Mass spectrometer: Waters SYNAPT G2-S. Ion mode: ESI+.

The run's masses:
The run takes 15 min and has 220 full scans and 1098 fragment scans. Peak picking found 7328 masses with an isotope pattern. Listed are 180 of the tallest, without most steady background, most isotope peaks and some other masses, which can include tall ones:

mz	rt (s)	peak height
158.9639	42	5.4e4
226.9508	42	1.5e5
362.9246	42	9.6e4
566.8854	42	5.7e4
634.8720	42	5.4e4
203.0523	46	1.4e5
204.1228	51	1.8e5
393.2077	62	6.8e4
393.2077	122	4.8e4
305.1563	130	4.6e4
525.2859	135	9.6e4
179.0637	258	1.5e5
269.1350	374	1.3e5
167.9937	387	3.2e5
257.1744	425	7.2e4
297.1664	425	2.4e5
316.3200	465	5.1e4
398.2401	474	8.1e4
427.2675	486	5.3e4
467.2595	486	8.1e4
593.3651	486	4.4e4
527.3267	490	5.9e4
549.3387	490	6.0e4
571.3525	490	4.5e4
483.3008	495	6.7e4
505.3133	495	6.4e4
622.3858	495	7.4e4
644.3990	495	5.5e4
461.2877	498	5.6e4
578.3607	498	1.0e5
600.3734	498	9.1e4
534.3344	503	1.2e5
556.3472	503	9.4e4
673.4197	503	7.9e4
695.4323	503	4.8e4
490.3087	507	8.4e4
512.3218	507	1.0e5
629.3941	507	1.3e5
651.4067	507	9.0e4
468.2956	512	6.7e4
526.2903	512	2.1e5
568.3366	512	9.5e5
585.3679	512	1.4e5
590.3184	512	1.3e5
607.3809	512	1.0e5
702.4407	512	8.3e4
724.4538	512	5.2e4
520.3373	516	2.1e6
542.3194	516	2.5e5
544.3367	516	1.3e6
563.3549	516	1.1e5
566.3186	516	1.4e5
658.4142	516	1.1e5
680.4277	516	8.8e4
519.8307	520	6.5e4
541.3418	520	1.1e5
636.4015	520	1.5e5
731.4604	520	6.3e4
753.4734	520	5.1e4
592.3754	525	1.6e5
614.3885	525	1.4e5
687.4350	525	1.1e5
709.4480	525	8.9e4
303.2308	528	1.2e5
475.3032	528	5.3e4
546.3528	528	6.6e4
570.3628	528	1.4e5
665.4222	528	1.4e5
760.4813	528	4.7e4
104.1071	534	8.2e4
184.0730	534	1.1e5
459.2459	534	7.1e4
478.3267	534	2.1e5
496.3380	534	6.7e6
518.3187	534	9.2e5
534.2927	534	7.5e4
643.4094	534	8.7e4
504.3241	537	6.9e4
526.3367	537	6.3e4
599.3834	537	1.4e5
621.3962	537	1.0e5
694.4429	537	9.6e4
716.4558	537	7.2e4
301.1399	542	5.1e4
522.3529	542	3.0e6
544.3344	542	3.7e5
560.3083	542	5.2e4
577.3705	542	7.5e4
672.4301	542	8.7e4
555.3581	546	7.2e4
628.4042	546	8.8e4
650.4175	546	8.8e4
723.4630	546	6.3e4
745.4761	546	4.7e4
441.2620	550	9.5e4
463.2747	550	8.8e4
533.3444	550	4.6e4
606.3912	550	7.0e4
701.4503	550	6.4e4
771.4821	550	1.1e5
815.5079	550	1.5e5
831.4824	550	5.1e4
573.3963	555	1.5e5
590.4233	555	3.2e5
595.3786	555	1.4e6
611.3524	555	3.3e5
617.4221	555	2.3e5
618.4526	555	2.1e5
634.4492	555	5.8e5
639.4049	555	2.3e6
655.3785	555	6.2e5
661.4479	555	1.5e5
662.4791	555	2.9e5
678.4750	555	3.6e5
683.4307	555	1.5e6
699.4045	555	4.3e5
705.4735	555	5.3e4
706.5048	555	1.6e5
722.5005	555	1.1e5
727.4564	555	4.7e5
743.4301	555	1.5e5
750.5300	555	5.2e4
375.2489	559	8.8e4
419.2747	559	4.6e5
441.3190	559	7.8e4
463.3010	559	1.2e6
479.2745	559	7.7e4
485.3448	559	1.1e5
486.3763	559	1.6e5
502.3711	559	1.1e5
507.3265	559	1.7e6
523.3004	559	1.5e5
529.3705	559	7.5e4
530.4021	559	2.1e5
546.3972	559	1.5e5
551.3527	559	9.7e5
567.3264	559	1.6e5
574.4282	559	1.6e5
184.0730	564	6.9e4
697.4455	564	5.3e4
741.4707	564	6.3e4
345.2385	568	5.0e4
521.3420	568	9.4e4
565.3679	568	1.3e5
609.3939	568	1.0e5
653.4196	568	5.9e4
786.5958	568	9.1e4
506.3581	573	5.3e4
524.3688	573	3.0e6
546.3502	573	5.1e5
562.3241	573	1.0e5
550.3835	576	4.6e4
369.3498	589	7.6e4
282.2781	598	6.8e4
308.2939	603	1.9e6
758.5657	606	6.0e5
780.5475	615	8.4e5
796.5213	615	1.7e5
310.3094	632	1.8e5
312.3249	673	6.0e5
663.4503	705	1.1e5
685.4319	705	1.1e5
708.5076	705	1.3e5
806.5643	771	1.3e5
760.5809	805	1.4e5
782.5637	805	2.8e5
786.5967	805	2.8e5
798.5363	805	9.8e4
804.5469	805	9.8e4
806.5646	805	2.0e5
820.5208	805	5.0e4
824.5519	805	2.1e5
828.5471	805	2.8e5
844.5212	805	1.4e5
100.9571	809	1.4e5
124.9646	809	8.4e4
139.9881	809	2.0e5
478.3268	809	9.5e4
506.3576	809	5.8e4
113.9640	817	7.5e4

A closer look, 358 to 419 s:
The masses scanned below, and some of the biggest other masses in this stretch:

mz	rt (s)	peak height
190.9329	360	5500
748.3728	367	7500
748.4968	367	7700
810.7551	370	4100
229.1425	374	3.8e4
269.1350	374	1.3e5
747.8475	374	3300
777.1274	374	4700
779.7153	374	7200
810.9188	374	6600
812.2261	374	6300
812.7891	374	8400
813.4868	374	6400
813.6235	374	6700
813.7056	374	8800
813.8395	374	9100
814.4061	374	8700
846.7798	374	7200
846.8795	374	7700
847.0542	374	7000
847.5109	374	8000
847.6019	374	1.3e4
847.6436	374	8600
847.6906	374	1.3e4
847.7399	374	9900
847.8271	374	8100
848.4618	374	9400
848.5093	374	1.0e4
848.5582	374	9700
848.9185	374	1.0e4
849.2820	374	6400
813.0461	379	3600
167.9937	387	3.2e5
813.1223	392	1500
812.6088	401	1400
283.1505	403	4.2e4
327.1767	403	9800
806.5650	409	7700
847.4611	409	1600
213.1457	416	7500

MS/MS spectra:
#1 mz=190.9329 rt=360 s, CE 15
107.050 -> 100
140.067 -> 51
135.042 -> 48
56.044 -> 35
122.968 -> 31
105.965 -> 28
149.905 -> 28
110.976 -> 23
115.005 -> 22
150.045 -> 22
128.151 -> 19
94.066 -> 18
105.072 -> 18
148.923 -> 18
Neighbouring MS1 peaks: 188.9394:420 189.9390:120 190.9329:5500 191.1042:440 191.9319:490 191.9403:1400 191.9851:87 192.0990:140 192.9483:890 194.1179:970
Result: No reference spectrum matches. No confident formula. Losses from the precursor: C2H2O to 148.923, SO3 to 110.976.

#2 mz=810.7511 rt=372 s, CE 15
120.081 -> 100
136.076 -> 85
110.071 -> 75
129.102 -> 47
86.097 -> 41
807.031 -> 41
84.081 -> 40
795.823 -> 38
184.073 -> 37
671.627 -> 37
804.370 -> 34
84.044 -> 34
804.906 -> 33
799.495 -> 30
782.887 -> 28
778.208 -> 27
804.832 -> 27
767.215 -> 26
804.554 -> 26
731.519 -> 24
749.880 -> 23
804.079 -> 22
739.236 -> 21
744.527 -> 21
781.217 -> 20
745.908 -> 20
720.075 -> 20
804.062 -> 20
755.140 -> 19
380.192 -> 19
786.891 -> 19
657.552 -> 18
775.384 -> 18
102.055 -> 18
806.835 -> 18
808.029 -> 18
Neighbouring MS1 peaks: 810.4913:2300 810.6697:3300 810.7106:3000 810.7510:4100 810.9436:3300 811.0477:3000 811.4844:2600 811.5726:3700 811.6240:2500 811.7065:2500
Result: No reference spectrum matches. No confident formula. The spectrum may be mixed.

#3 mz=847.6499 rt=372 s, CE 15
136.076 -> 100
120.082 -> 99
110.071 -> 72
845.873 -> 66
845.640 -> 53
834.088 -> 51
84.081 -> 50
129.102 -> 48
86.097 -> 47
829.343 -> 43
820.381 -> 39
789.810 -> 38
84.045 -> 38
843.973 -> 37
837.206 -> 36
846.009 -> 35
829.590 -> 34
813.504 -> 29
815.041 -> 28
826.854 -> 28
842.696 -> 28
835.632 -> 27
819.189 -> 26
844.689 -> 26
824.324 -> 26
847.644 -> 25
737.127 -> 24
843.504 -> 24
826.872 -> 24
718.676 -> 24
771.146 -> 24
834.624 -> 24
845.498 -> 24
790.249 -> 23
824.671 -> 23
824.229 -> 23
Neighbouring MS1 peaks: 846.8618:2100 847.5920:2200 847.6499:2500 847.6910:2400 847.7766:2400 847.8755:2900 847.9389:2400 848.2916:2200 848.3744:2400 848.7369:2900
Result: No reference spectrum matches. No confident formula. The spectrum may be mixed.

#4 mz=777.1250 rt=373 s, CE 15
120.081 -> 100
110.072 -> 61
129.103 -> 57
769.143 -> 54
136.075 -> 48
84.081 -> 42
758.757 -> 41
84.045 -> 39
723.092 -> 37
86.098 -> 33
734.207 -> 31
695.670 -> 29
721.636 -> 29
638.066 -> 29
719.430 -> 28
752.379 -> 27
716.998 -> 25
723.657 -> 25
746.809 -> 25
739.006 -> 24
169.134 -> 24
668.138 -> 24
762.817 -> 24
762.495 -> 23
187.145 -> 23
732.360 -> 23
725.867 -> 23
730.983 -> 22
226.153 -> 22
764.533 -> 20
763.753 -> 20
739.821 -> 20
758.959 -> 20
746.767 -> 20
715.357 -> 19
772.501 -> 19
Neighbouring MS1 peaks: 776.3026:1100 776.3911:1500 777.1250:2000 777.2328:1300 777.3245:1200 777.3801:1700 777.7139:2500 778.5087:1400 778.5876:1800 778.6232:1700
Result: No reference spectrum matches. No confident formula. The spectrum may be mixed.

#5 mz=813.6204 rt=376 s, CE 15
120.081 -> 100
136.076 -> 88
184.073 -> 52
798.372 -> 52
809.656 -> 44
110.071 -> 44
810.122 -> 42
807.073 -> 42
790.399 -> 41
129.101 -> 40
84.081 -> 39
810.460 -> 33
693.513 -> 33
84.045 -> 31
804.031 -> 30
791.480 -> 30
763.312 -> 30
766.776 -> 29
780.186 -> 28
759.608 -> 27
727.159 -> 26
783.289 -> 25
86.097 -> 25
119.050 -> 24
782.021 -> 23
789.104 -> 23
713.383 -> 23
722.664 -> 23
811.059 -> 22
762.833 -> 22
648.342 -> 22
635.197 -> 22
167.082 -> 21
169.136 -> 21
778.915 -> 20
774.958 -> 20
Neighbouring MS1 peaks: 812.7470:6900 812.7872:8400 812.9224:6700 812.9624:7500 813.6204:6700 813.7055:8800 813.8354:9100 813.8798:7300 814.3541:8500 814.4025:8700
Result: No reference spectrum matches. No confident formula. The spectrum may be mixed.

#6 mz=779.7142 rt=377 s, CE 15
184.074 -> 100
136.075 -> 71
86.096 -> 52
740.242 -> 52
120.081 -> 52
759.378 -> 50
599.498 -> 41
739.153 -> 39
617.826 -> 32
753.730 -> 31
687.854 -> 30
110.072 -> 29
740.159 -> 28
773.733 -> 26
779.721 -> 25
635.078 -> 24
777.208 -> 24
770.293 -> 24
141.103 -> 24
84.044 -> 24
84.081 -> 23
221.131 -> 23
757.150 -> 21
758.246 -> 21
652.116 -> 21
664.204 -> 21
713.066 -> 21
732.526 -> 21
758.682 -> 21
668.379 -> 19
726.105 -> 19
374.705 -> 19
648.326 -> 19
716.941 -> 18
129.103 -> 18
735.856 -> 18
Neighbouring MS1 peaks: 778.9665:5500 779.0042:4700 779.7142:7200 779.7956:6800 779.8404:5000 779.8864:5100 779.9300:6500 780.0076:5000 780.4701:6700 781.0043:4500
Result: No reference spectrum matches. No confident formula. The spectrum may be mixed.

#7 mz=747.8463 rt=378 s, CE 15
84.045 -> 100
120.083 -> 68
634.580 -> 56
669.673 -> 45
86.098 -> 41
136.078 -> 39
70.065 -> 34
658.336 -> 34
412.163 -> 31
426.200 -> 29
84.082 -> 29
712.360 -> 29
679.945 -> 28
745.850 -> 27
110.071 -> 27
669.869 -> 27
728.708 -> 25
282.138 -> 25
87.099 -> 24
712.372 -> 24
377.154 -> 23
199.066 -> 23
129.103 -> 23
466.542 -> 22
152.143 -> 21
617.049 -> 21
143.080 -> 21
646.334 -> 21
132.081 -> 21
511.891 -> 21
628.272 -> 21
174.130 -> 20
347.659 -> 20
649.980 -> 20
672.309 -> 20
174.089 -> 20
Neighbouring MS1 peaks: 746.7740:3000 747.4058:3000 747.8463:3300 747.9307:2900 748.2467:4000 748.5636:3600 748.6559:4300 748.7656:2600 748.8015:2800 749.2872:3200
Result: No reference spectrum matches. No confident formula. The spectrum may be mixed.

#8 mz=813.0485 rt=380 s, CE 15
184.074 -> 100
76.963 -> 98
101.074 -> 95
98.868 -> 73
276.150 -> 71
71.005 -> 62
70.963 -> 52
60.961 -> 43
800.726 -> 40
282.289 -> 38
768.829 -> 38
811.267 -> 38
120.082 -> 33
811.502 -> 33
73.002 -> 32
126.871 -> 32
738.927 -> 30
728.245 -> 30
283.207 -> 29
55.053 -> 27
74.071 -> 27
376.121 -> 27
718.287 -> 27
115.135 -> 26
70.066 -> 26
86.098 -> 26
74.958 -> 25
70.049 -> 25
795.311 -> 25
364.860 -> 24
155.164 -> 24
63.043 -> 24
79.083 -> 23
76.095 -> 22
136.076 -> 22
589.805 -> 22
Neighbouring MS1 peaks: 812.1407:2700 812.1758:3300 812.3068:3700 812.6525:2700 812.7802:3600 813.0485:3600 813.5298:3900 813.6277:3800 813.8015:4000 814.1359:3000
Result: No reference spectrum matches. No confident formula. The spectrum may be mixed.

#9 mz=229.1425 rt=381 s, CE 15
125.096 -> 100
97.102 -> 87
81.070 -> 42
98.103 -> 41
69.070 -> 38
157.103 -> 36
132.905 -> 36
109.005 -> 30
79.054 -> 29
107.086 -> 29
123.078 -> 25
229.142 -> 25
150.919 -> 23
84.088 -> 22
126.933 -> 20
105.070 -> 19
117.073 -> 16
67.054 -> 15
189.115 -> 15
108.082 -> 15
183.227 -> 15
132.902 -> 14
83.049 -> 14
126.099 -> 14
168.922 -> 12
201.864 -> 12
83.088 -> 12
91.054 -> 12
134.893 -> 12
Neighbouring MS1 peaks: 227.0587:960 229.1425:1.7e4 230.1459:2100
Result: Best ion formula, uncertain: C12H21O4+.
Chance of each structure for C12H20O4 [M+H]+:
  C=C(C)C(=O)OC(C)(C)C1CCC(CO)O1: 0.11
  CC(=O)OC(C)(C)C1CCC(C)(CC=O)O1: 0.06
  other: 0.83
Peak assignments:
  m/z 67.054 C5H7+
  m/z 69.070 C5H9+
  m/z 79.054 C6H7+
  m/z 81.070 C6H9+
  m/z 83.049 C5H7O+
  m/z 91.054 C7H7+
  m/z 97.102 C7H13+
  m/z 105.070 C8H9+
  m/z 107.086 C8H11+
  m/z 125.096 C8H13O+
  m/z 157.103 C12H13+
  m/z 229.142 C12H21O4+ precursor

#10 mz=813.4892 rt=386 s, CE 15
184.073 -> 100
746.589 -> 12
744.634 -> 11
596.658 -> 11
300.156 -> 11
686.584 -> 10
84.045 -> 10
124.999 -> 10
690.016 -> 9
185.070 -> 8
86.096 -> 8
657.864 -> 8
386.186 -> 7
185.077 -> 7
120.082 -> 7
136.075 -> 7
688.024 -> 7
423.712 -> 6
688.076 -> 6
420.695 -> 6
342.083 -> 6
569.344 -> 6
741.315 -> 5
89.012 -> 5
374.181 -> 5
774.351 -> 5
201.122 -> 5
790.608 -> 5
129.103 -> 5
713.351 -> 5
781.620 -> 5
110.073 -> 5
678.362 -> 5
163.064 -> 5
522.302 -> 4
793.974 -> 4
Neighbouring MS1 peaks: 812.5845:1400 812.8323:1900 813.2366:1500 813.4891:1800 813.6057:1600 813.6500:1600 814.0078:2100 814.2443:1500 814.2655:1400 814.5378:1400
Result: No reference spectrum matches. No confident formula. The spectrum may be mixed.

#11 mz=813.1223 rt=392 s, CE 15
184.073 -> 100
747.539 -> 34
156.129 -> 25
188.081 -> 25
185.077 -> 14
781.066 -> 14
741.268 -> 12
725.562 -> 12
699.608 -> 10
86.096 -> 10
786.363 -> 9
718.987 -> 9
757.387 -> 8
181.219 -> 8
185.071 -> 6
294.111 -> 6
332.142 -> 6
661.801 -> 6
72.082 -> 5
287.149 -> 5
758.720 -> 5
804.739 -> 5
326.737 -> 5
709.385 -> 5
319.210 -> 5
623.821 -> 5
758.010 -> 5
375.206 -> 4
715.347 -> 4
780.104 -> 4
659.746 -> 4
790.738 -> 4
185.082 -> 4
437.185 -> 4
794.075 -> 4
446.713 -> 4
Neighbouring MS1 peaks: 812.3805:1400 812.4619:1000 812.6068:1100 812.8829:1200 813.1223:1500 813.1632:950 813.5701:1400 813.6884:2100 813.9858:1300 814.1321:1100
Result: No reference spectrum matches. No confident formula. The spectrum may be mixed.

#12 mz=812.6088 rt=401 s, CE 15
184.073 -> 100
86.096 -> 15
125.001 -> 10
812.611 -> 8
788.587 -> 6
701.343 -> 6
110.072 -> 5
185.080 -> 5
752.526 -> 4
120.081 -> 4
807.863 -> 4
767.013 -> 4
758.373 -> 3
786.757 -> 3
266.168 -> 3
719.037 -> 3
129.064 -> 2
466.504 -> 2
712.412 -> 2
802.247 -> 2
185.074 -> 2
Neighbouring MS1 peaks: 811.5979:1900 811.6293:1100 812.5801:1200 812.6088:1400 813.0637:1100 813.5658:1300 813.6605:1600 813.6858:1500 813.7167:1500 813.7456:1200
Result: Likely formula C46H86NO8P ([M+H]+, ion C46H87NO8P+). Class: Glycerophospholipids. The spectrum may be mixed.
Peak assignments:
  m/z 86.096 C5H12N+
  m/z 120.081 C8H10N+
  m/z 125.001 C2H6O4P+
  m/z 184.073 C5H15NO4P+
  m/z 185.080 C9H13O4+
  m/z 812.611 C46H87NO8P+ precursor

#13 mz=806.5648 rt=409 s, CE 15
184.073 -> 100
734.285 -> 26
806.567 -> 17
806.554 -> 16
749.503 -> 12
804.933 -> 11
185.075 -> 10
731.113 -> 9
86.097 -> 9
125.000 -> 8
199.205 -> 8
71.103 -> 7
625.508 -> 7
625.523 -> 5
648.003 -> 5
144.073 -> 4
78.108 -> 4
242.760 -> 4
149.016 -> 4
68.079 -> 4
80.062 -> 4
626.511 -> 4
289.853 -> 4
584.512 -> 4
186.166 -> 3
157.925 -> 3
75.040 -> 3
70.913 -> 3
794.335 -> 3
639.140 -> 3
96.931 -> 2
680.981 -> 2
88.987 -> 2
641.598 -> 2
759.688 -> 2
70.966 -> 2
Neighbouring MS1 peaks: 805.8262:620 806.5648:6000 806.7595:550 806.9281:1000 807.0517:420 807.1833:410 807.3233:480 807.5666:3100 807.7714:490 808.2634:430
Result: Likely formula C46H80NO8P ([M+H]+, ion C46H81NO8P+). Class: Glycerophospholipids. The spectrum may be mixed.
Peak assignments:
  m/z 86.097 C5H12N+
  m/z 125.000 C2H6O4P+
  m/z 184.073 C5H15NO4P+
  m/z 199.205 C13H27O+
  m/z 749.503 C42H72NO8P+•
  m/z 806.567 C46H81NO8P+ precursor

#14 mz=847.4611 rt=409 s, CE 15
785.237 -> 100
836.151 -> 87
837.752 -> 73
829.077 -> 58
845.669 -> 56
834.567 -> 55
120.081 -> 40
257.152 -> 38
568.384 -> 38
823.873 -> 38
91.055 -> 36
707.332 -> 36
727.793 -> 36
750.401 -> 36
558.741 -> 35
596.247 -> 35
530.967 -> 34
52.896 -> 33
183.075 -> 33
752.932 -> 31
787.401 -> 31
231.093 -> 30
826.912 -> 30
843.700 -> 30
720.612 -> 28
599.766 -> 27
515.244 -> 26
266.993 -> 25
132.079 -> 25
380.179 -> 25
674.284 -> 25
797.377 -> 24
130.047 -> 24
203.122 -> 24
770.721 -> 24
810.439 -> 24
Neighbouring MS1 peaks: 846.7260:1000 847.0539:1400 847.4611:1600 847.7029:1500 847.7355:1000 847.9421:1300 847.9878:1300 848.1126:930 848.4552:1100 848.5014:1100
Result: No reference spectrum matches. No confident formula. The spectrum may be mixed.

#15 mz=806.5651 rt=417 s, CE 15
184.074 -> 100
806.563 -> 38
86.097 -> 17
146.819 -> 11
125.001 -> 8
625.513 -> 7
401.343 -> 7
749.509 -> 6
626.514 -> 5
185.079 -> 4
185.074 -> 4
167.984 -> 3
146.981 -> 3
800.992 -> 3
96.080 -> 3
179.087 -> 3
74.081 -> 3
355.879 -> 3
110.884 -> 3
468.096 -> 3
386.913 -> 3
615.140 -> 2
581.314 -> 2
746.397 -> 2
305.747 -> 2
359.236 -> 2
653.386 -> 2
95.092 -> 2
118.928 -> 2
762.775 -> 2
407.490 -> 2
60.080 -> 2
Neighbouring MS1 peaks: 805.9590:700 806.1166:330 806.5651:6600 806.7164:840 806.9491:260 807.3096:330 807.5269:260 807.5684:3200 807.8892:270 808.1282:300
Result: Likely formula C46H80NO8P ([M+H]+, ion C46H81NO8P+). Class: Glycerophospholipids.
Peak assignments:
  m/z 86.097 C5H12N+
  m/z 125.001 C2H6O4P+
  m/z 184.074 C5H15NO4P+
  m/z 401.343 C27H45O2+
  m/z 749.509 C43H74O8P+ (loss of C3H7N)
  m/z 806.563 C46H81NO8P+ precursor

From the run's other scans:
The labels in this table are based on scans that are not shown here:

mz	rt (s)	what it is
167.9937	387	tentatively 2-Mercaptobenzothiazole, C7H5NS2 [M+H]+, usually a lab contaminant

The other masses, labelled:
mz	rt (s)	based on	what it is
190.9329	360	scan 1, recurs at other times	unassigned (perhaps background, or a peak's tail)
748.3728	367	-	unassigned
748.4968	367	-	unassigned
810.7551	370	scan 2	unassigned
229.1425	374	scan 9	tentatively C12H21O4+
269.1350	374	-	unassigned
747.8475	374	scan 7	unassigned
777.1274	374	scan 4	unassigned
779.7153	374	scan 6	unassigned
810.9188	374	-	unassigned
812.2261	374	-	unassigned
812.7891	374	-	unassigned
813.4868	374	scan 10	unassigned
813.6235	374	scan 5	unassigned
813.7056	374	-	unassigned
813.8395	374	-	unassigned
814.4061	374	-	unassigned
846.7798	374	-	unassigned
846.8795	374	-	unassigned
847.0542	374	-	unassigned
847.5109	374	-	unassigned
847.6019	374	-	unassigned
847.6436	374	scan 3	unassigned
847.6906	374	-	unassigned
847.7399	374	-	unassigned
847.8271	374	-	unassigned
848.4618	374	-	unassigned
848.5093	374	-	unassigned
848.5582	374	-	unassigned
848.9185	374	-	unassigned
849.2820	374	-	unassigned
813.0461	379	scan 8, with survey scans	probably an isotope peak of 812.5310
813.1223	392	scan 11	unassigned
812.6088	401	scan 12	probably C46H86NO8P [M+H]+ (the spectrum may be mixed)
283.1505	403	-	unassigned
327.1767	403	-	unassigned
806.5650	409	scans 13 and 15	probably C46H80NO8P [M+H]+ (the spectrum may be mixed)
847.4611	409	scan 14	unassigned
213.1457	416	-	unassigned